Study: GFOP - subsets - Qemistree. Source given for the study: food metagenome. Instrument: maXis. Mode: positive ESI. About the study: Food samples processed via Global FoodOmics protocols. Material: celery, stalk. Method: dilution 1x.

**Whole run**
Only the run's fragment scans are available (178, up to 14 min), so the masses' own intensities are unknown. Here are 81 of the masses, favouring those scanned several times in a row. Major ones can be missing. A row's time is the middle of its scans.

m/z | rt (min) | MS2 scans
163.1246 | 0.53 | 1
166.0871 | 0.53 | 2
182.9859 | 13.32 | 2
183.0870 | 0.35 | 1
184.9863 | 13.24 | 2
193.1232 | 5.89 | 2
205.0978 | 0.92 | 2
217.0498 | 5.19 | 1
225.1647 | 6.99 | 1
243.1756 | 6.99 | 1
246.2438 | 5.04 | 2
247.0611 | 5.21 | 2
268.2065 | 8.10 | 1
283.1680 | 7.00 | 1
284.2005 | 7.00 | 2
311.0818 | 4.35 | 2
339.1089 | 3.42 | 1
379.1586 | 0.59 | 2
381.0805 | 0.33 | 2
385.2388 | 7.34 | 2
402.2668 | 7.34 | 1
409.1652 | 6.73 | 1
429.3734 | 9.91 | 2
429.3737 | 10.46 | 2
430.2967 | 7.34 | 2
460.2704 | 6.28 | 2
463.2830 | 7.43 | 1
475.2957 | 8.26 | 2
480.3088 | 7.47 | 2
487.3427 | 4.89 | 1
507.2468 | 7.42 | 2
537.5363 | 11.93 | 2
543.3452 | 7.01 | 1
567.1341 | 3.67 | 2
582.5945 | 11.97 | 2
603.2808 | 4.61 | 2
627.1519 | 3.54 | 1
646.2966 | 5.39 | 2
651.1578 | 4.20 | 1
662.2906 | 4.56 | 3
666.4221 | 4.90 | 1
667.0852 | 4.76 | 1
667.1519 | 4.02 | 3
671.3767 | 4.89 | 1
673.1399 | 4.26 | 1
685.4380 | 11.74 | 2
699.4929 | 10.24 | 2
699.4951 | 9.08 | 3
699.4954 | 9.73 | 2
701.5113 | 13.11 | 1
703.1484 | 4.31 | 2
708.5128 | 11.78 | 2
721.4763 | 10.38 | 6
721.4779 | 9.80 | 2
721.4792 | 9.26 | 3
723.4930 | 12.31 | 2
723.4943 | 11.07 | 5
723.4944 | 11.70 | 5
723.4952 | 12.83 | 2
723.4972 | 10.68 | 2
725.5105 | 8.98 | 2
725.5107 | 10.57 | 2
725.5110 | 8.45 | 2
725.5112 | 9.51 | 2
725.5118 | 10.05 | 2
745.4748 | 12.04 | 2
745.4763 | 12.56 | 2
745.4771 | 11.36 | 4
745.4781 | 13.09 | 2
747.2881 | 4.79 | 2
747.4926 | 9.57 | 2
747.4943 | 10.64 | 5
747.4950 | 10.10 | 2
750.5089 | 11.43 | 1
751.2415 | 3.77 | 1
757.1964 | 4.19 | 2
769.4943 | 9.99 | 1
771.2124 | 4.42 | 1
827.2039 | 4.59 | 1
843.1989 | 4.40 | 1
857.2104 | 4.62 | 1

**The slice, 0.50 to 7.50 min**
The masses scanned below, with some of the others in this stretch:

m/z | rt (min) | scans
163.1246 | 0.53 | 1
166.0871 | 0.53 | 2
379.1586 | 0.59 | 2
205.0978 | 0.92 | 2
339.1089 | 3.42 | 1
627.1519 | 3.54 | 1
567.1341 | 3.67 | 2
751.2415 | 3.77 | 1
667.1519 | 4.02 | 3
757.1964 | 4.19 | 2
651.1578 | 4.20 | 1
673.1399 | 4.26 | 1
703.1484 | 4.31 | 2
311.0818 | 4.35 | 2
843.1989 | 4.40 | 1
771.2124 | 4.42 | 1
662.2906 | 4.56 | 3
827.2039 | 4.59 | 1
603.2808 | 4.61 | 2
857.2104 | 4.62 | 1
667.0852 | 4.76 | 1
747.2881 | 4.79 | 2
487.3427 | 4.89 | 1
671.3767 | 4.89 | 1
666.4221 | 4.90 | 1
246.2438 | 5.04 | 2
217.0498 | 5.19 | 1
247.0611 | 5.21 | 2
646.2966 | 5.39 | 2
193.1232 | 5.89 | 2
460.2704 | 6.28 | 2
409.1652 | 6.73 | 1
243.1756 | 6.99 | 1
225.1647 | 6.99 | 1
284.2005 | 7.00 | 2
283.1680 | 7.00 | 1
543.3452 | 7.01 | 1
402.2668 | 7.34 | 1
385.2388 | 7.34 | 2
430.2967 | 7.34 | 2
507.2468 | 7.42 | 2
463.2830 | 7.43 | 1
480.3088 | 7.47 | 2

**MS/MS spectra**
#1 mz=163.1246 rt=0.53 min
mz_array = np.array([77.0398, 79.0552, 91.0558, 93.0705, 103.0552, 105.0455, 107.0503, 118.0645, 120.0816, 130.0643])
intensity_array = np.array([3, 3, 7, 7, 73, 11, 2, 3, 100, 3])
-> Low-mass fragments fit 120.0816 C8H10N+, 103.0552 C8H7+, 93.0705 C7H9+.

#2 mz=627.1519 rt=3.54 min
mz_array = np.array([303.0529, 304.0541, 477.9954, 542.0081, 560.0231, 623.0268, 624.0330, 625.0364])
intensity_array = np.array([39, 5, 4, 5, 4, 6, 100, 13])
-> Tentative composition C27H31O17+. A better scan would help confirm this. Much of the strong signal is not assigned to this ion.

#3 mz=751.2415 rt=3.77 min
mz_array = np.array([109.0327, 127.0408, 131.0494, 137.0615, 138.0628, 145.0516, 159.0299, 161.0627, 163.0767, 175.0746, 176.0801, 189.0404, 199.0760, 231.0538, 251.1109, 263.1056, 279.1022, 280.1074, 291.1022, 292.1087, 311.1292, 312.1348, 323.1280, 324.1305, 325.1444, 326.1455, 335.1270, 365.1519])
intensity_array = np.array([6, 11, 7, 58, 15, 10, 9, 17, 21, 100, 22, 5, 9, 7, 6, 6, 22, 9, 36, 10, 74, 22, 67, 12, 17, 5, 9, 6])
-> Tentative composition C35H43O18+.
Peaks: 131.0494 = C9H7O+; 159.0299 = C6H7O5+; 175.0746 = C11H11O2+; 189.0404 = C7H9O6+; 199.0760 = C13H11O2+; 251.1109 = C10H19O7+; 263.1056 = C18H15O2+; 279.1022 = C18H15O3+; 291.1022 = C19H15O3+; 292.1087 = C19H16O3+•; 311.1292 = C19H19O4+; 323.1280 = C20H19O4+; 325.1444 = C20H21O4+; 335.1270 = C21H19O4+; 365.1519 = C26H21O2+

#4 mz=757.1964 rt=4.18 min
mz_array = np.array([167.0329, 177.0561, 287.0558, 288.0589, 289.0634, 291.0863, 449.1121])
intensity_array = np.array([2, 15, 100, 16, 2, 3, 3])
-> Tentatively COc1cc(C=CC(=O)OCC2(O)COC(OC3C(Oc4cc(O)c5c(=O)cc(-c6ccc(O)c(O)c6)oc5c4)OC(CO)C(O)C3O)C2O)ccc1O or a related isomer (C36H36O18, [M+H]+).
Chance of each structure for C36H36O18 [M+H]+: COc1cc(C=CC(=O)OCC2(O)COC(OC3C(Oc4cc(O)c5c(=O)cc(-c6ccc(O)c(O)c6)oc5c4)OC(CO)C(O)C3O)C2O)ccc1O: 27%; something else: 73%
Peaks: 287.0558 = C15H11O6+

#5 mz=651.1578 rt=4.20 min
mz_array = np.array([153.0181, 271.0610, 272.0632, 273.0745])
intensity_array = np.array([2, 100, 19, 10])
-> The ion is C29H31O17+.
Chance of each structure for C29H30O17 [M+H]+: CC(=O)OCC1OC(Oc2cc(O)c3c(=O)c(-c4ccc(O)cc4)coc3c2)C(O)C(O)C1OC1OC(C(=O)O)C(O)C(O)C1O (in silico): 9%; Malonylapiin, O=C(O)CC(=O)OCC1OC(Oc2cc(O)c3c(=O)cc(-c4ccc(O)cc4)oc3c2)C(OC2OCC(O)(CO)C2O)C(O)C1O: 4%; something else: 87%
Peaks: 271.0610 = C15H11O5+; 273.0745 = C15H13O5+

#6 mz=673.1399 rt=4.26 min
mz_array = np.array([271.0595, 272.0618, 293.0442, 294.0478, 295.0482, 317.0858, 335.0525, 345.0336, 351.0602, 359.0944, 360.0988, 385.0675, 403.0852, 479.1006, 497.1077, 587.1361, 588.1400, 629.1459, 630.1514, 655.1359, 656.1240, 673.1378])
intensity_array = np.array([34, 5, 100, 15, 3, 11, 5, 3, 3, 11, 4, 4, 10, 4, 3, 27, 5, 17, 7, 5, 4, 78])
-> Tentatively Malonylapiin, O=C(O)CC(=O)OCC1OC(Oc2cc(O)c3c(=O)cc(-c4ccc(O)cc4)oc3c2)C(OC2OCC(O)(CO)C2O)C(O)C1O or a related isomer (C29H30O17, [M+Na]+). Likely class: Flavonoids.
Chance of each structure for C29H30O17 [M+Na]+: Malonylapiin, O=C(O)CC(=O)OCC1OC(Oc2cc(O)c3c(=O)cc(-c4ccc(O)cc4)oc3c2)C(OC2OCC(O)(CO)C2O)C(O)C1O: 11%; something else: 89%
Peaks: 293.0442 = C17H9O5+; 335.0525 = C17H12NaO6+; 359.0944 = C13H20NaO10+; 587.1361 = C26H28NaO14+; 629.1459 = C28H30NaO15+; 673.1378 = precursor

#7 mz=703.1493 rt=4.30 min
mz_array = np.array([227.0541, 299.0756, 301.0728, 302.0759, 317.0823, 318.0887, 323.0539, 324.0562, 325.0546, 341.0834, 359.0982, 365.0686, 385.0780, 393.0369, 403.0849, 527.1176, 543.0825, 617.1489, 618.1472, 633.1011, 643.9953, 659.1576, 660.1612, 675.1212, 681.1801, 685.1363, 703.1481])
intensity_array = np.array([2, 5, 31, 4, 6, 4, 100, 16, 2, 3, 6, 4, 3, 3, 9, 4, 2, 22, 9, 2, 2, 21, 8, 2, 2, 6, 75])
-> Ion C30H32NaO18+, likely [M+Na]+ of C30H32O18; structure open.
Chance of each structure for C30H32O18 [M+Na]+: COc1ccc(-c2cc(=O)c3c(O)cc(OC4OC(COC(=O)CC(=O)O)C(O)C(O)C4OC4OCC(O)(CO)C4O)cc3o2)cc1O (in silico): 14%; Chrysoeriol 7-O-(6''-malonyl-apiosyl-glucoside), COc1cc(-c2cc(=O)c3c(O)cc(OC4OC(COC(=O)CC(=O)O)C(O)C(O)C4OC4OCC(O)(CO)C4O)cc3o2)ccc1O: 11%; something else: 75%
Peaks: 359.0982 = C15H19O10+; 659.1576 = C29H32NaO16+; 685.1363 = C30H30NaO17+; 703.1481 = precursor

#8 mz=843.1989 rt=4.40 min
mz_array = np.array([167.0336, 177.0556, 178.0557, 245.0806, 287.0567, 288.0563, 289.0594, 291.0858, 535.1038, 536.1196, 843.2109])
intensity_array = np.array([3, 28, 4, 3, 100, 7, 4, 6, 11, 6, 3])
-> Ion C39H39O21+, likely [M]+ of C39H39O21; structure open.
Chance of each structure for C39H39O21 [M]+: Malonylshisonin, O=C(O)CC(=O)OCC1OC(Oc2cc(O)cc3[o+]c(-c4ccc(O)c(O)c4)c(OC4OC(COC(=O)C=Cc5ccc(O)cc5)C(O)C(O)C4O)cc23)C(O)C(O)C1O: 12%; something else: 88%
Peaks: 177.0556 = C10H9O3+; 287.0567 = C15H11O6+; 291.0858 = C15H15O6+

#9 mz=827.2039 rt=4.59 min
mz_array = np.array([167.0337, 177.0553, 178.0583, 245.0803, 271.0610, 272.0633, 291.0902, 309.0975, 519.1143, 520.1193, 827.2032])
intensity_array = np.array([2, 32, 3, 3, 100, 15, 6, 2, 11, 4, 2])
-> The ion is C39H39O20+.
Peaks: 177.0553 = C10H9O3+; 271.0610 = C15H11O5+; 519.1143 = C24H23O13+; 827.2032 = precursor

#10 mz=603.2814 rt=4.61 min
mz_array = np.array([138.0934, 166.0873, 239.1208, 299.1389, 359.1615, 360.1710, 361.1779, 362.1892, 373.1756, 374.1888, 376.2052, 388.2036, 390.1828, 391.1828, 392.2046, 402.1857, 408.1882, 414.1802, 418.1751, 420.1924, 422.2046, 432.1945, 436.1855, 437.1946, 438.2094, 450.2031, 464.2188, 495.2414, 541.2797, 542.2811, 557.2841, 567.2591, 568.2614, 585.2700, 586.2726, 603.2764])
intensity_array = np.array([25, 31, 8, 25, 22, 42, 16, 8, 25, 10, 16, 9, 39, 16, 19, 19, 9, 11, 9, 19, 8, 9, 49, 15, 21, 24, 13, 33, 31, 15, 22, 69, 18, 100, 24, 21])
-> Tentative composition C33H39N4O7+.
Chance of each structure for C33H38N4O7 [M+H]+: CCC1=C(C)C(C=c2[nH]c(=Cc3[nH]c(C=C4NC(=O)C(C)=C4CCO)c(C)c3CCC(=O)O)c(CCC(=O)O)c2C)=NC1=O: 8%; CC=C1C(C=c2[nH]c(=Cc3[nH]c(C=C4NC(=O)C(CC)=C4C)c(C)c3C(O)CC(=O)O)c(CCC(=O)O)c2C)=NC(=O)C1C (in silico): 4%; something else: 88%
Peaks: 166.0873 = C9H12NO2+; 299.1389 = C17H19N2O3+; 359.1615 = C19H23N2O5+; 360.1710 = C22H22N3O2+; 362.1892 = C27H24N+; 373.1756 = C20H25N2O5+; 376.2052 = C28H26N+; 391.1828 = C27H23N2O+; 414.1802 = C25H24N3O3+; 418.1751 = C24H24N3O4+; 420.1924 = C24H26N3O4+; 436.1855 = C24H26N3O5+; 450.2031 = C25H28N3O5+; 464.2188 = C26H30N3O5+; 495.2414 = C30H31N4O3+; 541.2797 = C32H37N4O4+; 567.2591 = C33H35N4O5+; 585.2700 = C33H37N4O6+; 603.2764 = precursor

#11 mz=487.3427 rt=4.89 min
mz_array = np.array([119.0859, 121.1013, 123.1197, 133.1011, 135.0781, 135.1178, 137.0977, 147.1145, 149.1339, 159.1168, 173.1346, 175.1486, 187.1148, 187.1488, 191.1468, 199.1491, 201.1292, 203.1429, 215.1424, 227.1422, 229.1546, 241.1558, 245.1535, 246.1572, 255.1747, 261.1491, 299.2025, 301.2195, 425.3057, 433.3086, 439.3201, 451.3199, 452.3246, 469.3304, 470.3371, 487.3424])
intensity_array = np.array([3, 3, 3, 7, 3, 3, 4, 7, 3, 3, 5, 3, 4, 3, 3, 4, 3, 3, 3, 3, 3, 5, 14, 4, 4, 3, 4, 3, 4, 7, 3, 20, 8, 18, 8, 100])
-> Ion C30H47O5+, likely [M+H]+ of C30H46O5; structure open.
Peaks: 119.0859 = C9H11+; 121.1013 = C9H13+; 133.1011 = C10H13+; 135.1178 = C10H15+; 159.1168 = C12H15+; 175.1486 = C13H19+; 187.1488 = C14H19+; 199.1491 = C15H19+; 203.1429 = C14H19O+; 215.1424 = C15H19O+; 227.1422 = C16H19O+; 245.1535 = C16H21O2+; 255.1747 = C18H23O+; 261.1491 = C16H21O3+; 299.2025 = C20H27O2+; 425.3057 = C28H41O3+; 433.3086 = C30H41O2+; 439.3201 = C29H43O3+; 451.3199 = C30H43O3+; 469.3304 = C30H45O4+; 470.3371 = C30H46O4+•; 487.3424 = precursor

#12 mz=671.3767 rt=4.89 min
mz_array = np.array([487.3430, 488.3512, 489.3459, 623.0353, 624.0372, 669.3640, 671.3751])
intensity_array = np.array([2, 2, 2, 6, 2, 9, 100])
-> Ion C36H56NaO10+, likely [M+Na]+ of C36H56O10; structure open.

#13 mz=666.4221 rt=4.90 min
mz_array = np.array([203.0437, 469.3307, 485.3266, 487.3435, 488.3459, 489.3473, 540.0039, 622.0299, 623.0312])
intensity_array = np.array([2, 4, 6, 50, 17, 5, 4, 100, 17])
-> Comes out with scan 12, and the two masses fit one molecule, C36H56O10, as [M+Na]+ there and [M+NH4]+ here. The ion is then C36H60NO10+.

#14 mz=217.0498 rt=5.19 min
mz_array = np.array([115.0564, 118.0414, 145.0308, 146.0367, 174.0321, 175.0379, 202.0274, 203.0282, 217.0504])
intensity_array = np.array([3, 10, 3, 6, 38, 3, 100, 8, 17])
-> C12H8O4, seen as [M+H]+. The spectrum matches Bergapten, COc1c2ccoc2cc2oc(=O)ccc12 (MSI level 2).
Peaks: 118.0414 = C8H6O+•; 174.0321 = C10H6O3+•; 202.0274 = C11H6O4+•; 217.0504 = precursor

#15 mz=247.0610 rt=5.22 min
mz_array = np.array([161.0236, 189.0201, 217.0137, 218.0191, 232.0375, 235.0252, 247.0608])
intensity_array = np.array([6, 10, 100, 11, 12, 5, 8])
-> Putatively Isopimpinellin (C13H10O5, [M+H]+): c1(OC)c2occc2c(OC)c2ccc(=O)oc12.
Peaks: 161.0236 = C9H5O3+; 232.0375 = C12H8O5+•; 247.0608 = precursor

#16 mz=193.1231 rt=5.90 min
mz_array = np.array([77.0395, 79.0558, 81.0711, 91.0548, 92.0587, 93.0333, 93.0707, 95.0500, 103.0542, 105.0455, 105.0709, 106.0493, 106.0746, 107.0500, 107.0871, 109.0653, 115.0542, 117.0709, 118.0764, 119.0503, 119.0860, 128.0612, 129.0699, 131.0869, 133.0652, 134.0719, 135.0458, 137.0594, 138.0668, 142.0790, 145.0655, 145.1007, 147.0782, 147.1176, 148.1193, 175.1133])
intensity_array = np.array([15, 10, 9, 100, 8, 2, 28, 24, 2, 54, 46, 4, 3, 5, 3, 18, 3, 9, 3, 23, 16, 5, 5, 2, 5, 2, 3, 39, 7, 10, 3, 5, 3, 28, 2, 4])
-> Tentatively Senkyunolide A, CCCCC1OC(=O)C2=C1CCC=C2 (C12H16O2, [M+H]+).
Chance of each structure for C12H16O2 [M+H]+: Senkyunolide A, CCCCC1OC(=O)C2=C1CCC=C2: 57%; 3-butan-2-yl-4,5-dihydro-3H-2-benzofuran-1-one, CCC(C)C1OC(=O)C2=C1CCC=C2: 5%; something else: 38%
Peaks: 77.0395 = C6H5+; 91.0548 = C7H7+; 93.0707 = C7H9+; 95.0500 = C6H7O+; 105.0709 = C8H9+; 107.0500 = C7H7O+; 109.0653 = C7H9O+; 117.0709 = C9H9+; 119.0860 = C9H11+; 129.0699 = C10H9+; 133.0652 = C9H9O+; 137.0594 = C8H9O2+; 145.1007 = C11H13+; 147.1176 = C11H15+

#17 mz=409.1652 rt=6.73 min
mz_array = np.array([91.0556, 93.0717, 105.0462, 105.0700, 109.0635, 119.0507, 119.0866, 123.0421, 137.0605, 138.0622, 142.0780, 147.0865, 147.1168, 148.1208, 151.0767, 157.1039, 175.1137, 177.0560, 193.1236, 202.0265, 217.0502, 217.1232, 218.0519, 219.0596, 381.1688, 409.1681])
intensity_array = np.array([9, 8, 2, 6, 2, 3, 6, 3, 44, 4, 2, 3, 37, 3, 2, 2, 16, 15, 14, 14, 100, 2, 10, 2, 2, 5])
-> Low-mass fragments fit 147.1168 C11H15+, 137.0605 C8H9O2+, 119.0866 C9H11+, 105.0700 C8H9+.

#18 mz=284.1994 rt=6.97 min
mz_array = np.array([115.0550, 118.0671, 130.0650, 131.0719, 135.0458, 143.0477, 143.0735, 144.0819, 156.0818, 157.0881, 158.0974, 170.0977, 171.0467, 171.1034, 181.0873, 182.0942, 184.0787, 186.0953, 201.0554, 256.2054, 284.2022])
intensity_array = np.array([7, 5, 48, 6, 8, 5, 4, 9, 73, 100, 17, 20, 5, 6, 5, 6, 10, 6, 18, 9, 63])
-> Ion C19H26NO+, likely [M+H]+ of C19H25NO; structure open.
Peaks: 115.0550 = C9H7+; 130.0650 = C9H8N+; 156.0818 = C11H10N+; 157.0881 = C11H11N+•; 158.0974 = C11H12N+; 256.2054 = C18H26N+; 284.2022 = precursor

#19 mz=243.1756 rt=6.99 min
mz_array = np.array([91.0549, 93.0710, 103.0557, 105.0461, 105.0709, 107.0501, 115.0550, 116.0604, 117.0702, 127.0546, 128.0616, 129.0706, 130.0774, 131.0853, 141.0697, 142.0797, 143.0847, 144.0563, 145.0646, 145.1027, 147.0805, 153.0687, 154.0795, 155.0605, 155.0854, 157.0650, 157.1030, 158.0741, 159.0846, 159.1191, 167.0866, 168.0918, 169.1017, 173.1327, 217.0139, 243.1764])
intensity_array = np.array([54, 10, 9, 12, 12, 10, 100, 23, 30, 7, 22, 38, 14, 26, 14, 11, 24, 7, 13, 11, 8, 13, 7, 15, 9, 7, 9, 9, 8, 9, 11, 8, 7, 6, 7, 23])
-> The ion is C17H23O+.
Chance of each structure for C17H24O2 [M+H-H2O]+: falcarindiol, C=CC(O)C#CC#CC(O)C=CCCCCCCC: 12%; something else: 88%
Peaks: 91.0549 = C7H7+; 105.0709 = C8H9+; 107.0501 = C7H7O+; 115.0550 = C9H7+; 117.0702 = C9H9+; 127.0546 = C10H7+; 128.0616 = C10H8+•; 129.0706 = C10H9+; 130.0774 = C10H10+•; 131.0853 = C10H11+; 141.0697 = C11H9+; 143.0847 = C11H11+; 145.0646 = C10H9O+; 147.0805 = C10H11O+; 155.0854 = C12H11+; 157.0650 = C11H9O+; 169.1017 = C13H13+; 173.1327 = C13H17+; 243.1764 = precursor

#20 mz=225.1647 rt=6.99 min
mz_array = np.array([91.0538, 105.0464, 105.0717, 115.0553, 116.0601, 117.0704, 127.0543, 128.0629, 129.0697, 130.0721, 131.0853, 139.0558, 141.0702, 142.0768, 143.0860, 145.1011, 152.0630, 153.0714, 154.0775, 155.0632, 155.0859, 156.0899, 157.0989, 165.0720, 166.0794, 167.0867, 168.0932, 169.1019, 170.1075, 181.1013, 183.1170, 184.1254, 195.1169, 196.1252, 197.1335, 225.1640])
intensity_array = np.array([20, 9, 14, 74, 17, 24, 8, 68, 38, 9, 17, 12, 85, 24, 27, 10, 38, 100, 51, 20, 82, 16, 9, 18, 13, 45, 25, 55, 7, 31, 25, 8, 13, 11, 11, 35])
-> The ion is C17H21+.
Peaks: 91.0538 = C7H7+; 117.0704 = C9H9+; 127.0543 = C10H7+; 128.0629 = C10H8+•; 129.0697 = C10H9+; 131.0853 = C10H11+; 141.0702 = C11H9+; 142.0768 = C11H10+•; 143.0860 = C11H11+; 145.1011 = C11H13+; 154.0775 = C12H10+•; 155.0859 = C12H11+; 168.0932 = C13H12+•; 169.1019 = C13H13+; 181.1013 = C14H13+; 183.1170 = C14H15+; 195.1169 = C15H15+; 196.1252 = C15H16+•; 197.1335 = C15H17+; 225.1640 = precursor

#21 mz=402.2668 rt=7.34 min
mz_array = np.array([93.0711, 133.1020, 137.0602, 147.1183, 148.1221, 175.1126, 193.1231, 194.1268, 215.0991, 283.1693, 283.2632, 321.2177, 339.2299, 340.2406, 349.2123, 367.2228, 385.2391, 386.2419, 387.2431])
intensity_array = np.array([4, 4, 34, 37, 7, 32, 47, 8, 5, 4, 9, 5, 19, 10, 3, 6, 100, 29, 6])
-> Ion C24H36NO4+, likely [M+NH4]+ of C24H32O4; structure open.
Peaks: 137.0602 = C8H9O2+; 175.1126 = C12H15O+; 193.1231 = C12H17O2+; 339.2299 = C23H31O2+; 340.2406 = C23H32O2+•; 385.2391 = C24H33O4+

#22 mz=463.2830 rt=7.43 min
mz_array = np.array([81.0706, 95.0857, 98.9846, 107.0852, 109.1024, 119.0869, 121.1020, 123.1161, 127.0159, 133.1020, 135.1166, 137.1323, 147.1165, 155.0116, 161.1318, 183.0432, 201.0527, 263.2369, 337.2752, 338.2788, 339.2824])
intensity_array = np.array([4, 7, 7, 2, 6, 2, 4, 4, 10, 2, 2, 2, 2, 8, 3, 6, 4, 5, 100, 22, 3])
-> Tentatively CCCCCC=CCC=CCCCCCCCC(=O)OCC(O)COP(=O)(O)OCC or a related isomer (C23H43O7P, [M+H]+).
Chance of each structure for C23H43O7P [M+H]+: CCCCCC=CCC=CCCCCCCCC(=O)OCC(O)COP(=O)(O)OCC: 41%; CCCCCC=CCC=CCCCCCCCC(=O)OC(CO)COP(=O)(O)OCC (in silico): 5%; something else: 54%
Peaks: 81.0706 = C6H9+; 95.0857 = C7H11+; 98.9846 = H4O4P+; 127.0159 = C2H8O4P+; 183.0432 = C12H7O2+; 263.2369 = C18H31O+; 337.2752 = C21H37O3+

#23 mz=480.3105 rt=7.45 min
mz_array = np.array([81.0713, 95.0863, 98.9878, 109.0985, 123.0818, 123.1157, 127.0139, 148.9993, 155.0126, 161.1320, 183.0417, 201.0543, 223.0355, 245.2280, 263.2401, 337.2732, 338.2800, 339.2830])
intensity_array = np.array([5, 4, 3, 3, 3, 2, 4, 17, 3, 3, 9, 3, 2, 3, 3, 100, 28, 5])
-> Comes out with scan 22, and the two masses fit one molecule, C23H43O7P, as [M+H]+ there and [M+NH4]+ here. The ion is then C23H47NO7P+.
Peaks: 148.9993 = C4H6O4P+; 183.0417 = C5H12O5P+; 337.2732 = C21H37O3+; 338.2800 = C17H41NO3P+

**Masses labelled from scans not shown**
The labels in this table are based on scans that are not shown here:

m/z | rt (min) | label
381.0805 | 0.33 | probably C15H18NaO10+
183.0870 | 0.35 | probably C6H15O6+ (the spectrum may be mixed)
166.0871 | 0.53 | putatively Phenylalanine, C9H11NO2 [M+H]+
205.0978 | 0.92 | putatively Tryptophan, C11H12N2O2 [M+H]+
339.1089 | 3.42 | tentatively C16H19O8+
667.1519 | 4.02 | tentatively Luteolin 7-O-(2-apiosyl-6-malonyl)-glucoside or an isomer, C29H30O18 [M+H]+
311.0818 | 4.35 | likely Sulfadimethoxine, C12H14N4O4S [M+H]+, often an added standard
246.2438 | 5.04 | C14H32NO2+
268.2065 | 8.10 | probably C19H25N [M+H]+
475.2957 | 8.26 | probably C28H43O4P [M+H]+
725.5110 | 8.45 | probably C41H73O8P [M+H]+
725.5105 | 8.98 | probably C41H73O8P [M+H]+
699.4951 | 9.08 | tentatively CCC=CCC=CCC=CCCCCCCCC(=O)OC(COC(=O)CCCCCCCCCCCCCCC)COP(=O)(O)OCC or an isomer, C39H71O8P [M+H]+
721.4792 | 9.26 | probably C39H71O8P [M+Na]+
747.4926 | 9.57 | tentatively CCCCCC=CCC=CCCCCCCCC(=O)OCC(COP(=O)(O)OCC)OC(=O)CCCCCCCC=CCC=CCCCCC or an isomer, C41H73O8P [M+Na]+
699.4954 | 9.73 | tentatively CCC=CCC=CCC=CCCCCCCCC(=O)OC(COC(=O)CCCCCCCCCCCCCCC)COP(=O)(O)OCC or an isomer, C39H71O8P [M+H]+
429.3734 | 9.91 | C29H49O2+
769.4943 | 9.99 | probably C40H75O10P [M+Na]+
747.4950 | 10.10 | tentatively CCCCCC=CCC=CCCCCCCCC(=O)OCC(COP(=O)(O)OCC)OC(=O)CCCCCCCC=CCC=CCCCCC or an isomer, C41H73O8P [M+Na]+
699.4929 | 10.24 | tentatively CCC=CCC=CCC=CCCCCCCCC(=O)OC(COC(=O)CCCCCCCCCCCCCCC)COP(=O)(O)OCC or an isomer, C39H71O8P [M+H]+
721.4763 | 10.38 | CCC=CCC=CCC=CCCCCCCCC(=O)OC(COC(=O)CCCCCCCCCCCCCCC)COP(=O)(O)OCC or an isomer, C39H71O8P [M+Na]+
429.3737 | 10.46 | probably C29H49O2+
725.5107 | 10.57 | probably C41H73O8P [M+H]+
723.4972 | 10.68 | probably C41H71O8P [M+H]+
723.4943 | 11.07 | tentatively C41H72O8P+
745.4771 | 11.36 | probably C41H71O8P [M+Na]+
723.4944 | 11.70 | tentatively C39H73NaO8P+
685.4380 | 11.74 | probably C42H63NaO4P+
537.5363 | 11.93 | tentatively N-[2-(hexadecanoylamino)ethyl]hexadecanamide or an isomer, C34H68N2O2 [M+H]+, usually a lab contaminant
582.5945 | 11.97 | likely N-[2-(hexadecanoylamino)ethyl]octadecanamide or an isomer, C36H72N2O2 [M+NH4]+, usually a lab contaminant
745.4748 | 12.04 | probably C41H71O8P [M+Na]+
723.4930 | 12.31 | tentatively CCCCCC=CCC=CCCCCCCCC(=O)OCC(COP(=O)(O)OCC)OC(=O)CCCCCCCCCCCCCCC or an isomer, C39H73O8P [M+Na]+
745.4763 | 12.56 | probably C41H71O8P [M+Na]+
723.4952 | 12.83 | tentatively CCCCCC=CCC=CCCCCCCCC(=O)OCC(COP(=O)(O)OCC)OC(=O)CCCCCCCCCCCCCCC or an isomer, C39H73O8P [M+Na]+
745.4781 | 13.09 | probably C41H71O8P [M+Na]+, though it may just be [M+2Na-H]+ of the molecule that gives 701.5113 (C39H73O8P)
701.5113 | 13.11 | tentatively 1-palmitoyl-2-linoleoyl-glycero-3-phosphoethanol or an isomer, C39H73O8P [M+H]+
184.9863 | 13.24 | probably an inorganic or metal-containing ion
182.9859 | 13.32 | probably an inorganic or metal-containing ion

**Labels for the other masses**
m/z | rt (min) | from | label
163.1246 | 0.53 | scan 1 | no label
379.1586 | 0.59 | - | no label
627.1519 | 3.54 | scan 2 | tentatively C27H31O17+ (the spectrum may be mixed)
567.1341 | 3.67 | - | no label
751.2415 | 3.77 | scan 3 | tentatively C35H43O18+
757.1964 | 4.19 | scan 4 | tentatively COc1cc(C=CC(=O)OCC2(O)COC(OC3C(Oc4cc(O)c5c(=O)cc(-c6ccc(O)c(O)c6)oc5c4)OC(CO)C(O)C3O)C2O)ccc1O or an isomer, C36H36O18 [M+H]+
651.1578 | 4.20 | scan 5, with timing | probably [M+H]+ of the molecule that gives 673.1399 (tentatively Malonylapiin or an isomer)
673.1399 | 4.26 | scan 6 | tentatively Malonylapiin or an isomer, C29H30O17 [M+Na]+
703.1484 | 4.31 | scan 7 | probably C30H32O18 [M+Na]+
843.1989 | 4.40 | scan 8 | probably C39H39O21 [M]+
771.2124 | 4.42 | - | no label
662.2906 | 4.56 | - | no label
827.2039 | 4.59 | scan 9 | C39H39O20+
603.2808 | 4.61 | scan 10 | tentatively C33H39N4O7+
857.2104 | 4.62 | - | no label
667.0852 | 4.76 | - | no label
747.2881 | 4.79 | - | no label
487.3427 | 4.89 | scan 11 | probably C30H46O5 [M+H]+
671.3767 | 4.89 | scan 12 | probably C36H56O10 [M+Na]+
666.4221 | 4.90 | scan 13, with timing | probably [M+NH4]+ of the molecule that gives 671.3767 (C36H56O10)
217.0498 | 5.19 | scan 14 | putatively Bergapten, C12H8O4 [M+H]+
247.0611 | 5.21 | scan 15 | putatively Isopimpinellin, C13H10O5 [M+H]+
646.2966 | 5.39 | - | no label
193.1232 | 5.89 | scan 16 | tentatively Senkyunolide A, C12H16O2 [M+H]+
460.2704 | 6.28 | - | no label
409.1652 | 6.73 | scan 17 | no label
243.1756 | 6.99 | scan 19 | C17H23O+
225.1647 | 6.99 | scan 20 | C17H21+
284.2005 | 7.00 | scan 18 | probably C19H25NO [M+H]+
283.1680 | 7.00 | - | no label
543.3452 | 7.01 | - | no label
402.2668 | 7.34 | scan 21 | probably C24H32O4 [M+NH4]+
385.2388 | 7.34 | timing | probably [M+H]+ of the molecule that gives 402.2668 (C24H32O4)
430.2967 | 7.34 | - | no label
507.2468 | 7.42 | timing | probably [M+2Na-H]+ of the molecule that gives 463.2830 (tentatively CCCCCC=CCC=CCCCCCCCC(=O)OCC(O)COP(=O)(O)OCC or an isomer)
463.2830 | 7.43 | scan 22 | tentatively CCCCCC=CCC=CCCCCCCCC(=O)OCC(O)COP(=O)(O)OCC or an isomer, C23H43O7P [M+H]+
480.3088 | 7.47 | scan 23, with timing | probably [M+NH4]+ of the molecule that gives 463.2830 (tentatively CCCCCC=CCC=CCCCCCCCC(=O)OCC(O)COP(=O)(O)OCC or an isomer)
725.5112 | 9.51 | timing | probably [M+H]+ of the molecule that gives 747.4926 (C41H73O8P)
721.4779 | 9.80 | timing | probably [M+Na]+ of the molecule that gives 699.4954 (C39H71O8P)
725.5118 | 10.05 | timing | probably [M+H]+ of the molecule that gives 747.4950 (C41H73O8P)
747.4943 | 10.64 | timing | probably [M+Na]+ of the molecule that gives 725.5107 (C41H73O8P)
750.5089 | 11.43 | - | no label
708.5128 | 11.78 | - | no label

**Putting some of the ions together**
- At 4.26 min, 2 masses probably come from one molecule, tentatively Malonylapiin or an isomer (C29H30O17): 673.1399 [M+Na]+ and 651.1578 [M+H]+.
- At 4.89 min, 2 masses probably come from one molecule, C36H56O10: 671.3767 [M+Na]+ and 666.4221 [M+NH4]+.
- At 7.34 min, 2 masses probably come from one molecule, C24H32O4: 402.2668 [M+NH4]+ and 385.2388 [M+H]+.
- At 7.43 min, 3 masses probably come from one molecule, tentatively CCCCCC=CCC=CCCCCCCCC(=O)OCC(O)COP(=O)(O)OCC or an isomer (C23H43O7P): 463.2830 [M+H]+, 480.3088 [M+NH4]+ and 507.2468 [M+2Na-H]+.
- At 9.57 min, 2 masses probably come from one molecule, tentatively CCCCCC=CCC=CCCCCCCCC(=O)OCC(COP(=O)(O)OCC)OC(=O)CCCCCCCC=CCC=CCCCCC or an isomer (C41H73O8P): 747.4926 [M+Na]+ and 725.5112 [M+H]+.
- At 9.73 min, 2 masses probably come from one molecule, tentatively CCC=CCC=CCC=CCCCCCCCC(=O)OC(COC(=O)CCCCCCCCCCCCCCC)COP(=O)(O)OCC or an isomer (C39H71O8P): 699.4954 [M+H]+ and 721.4779 [M+Na]+.
- At 10.10 min, 2 masses probably come from one molecule, tentatively CCCCCC=CCC=CCCCCCCCC(=O)OCC(COP(=O)(O)OCC)OC(=O)CCCCCCCC=CCC=CCCCCC or an isomer (C41H73O8P): 747.4950 [M+Na]+ and 725.5118 [M+H]+.
- At 10.57 min, 2 masses probably come from one molecule, C41H73O8P: 725.5107 [M+H]+ and 747.4943 [M+Na]+.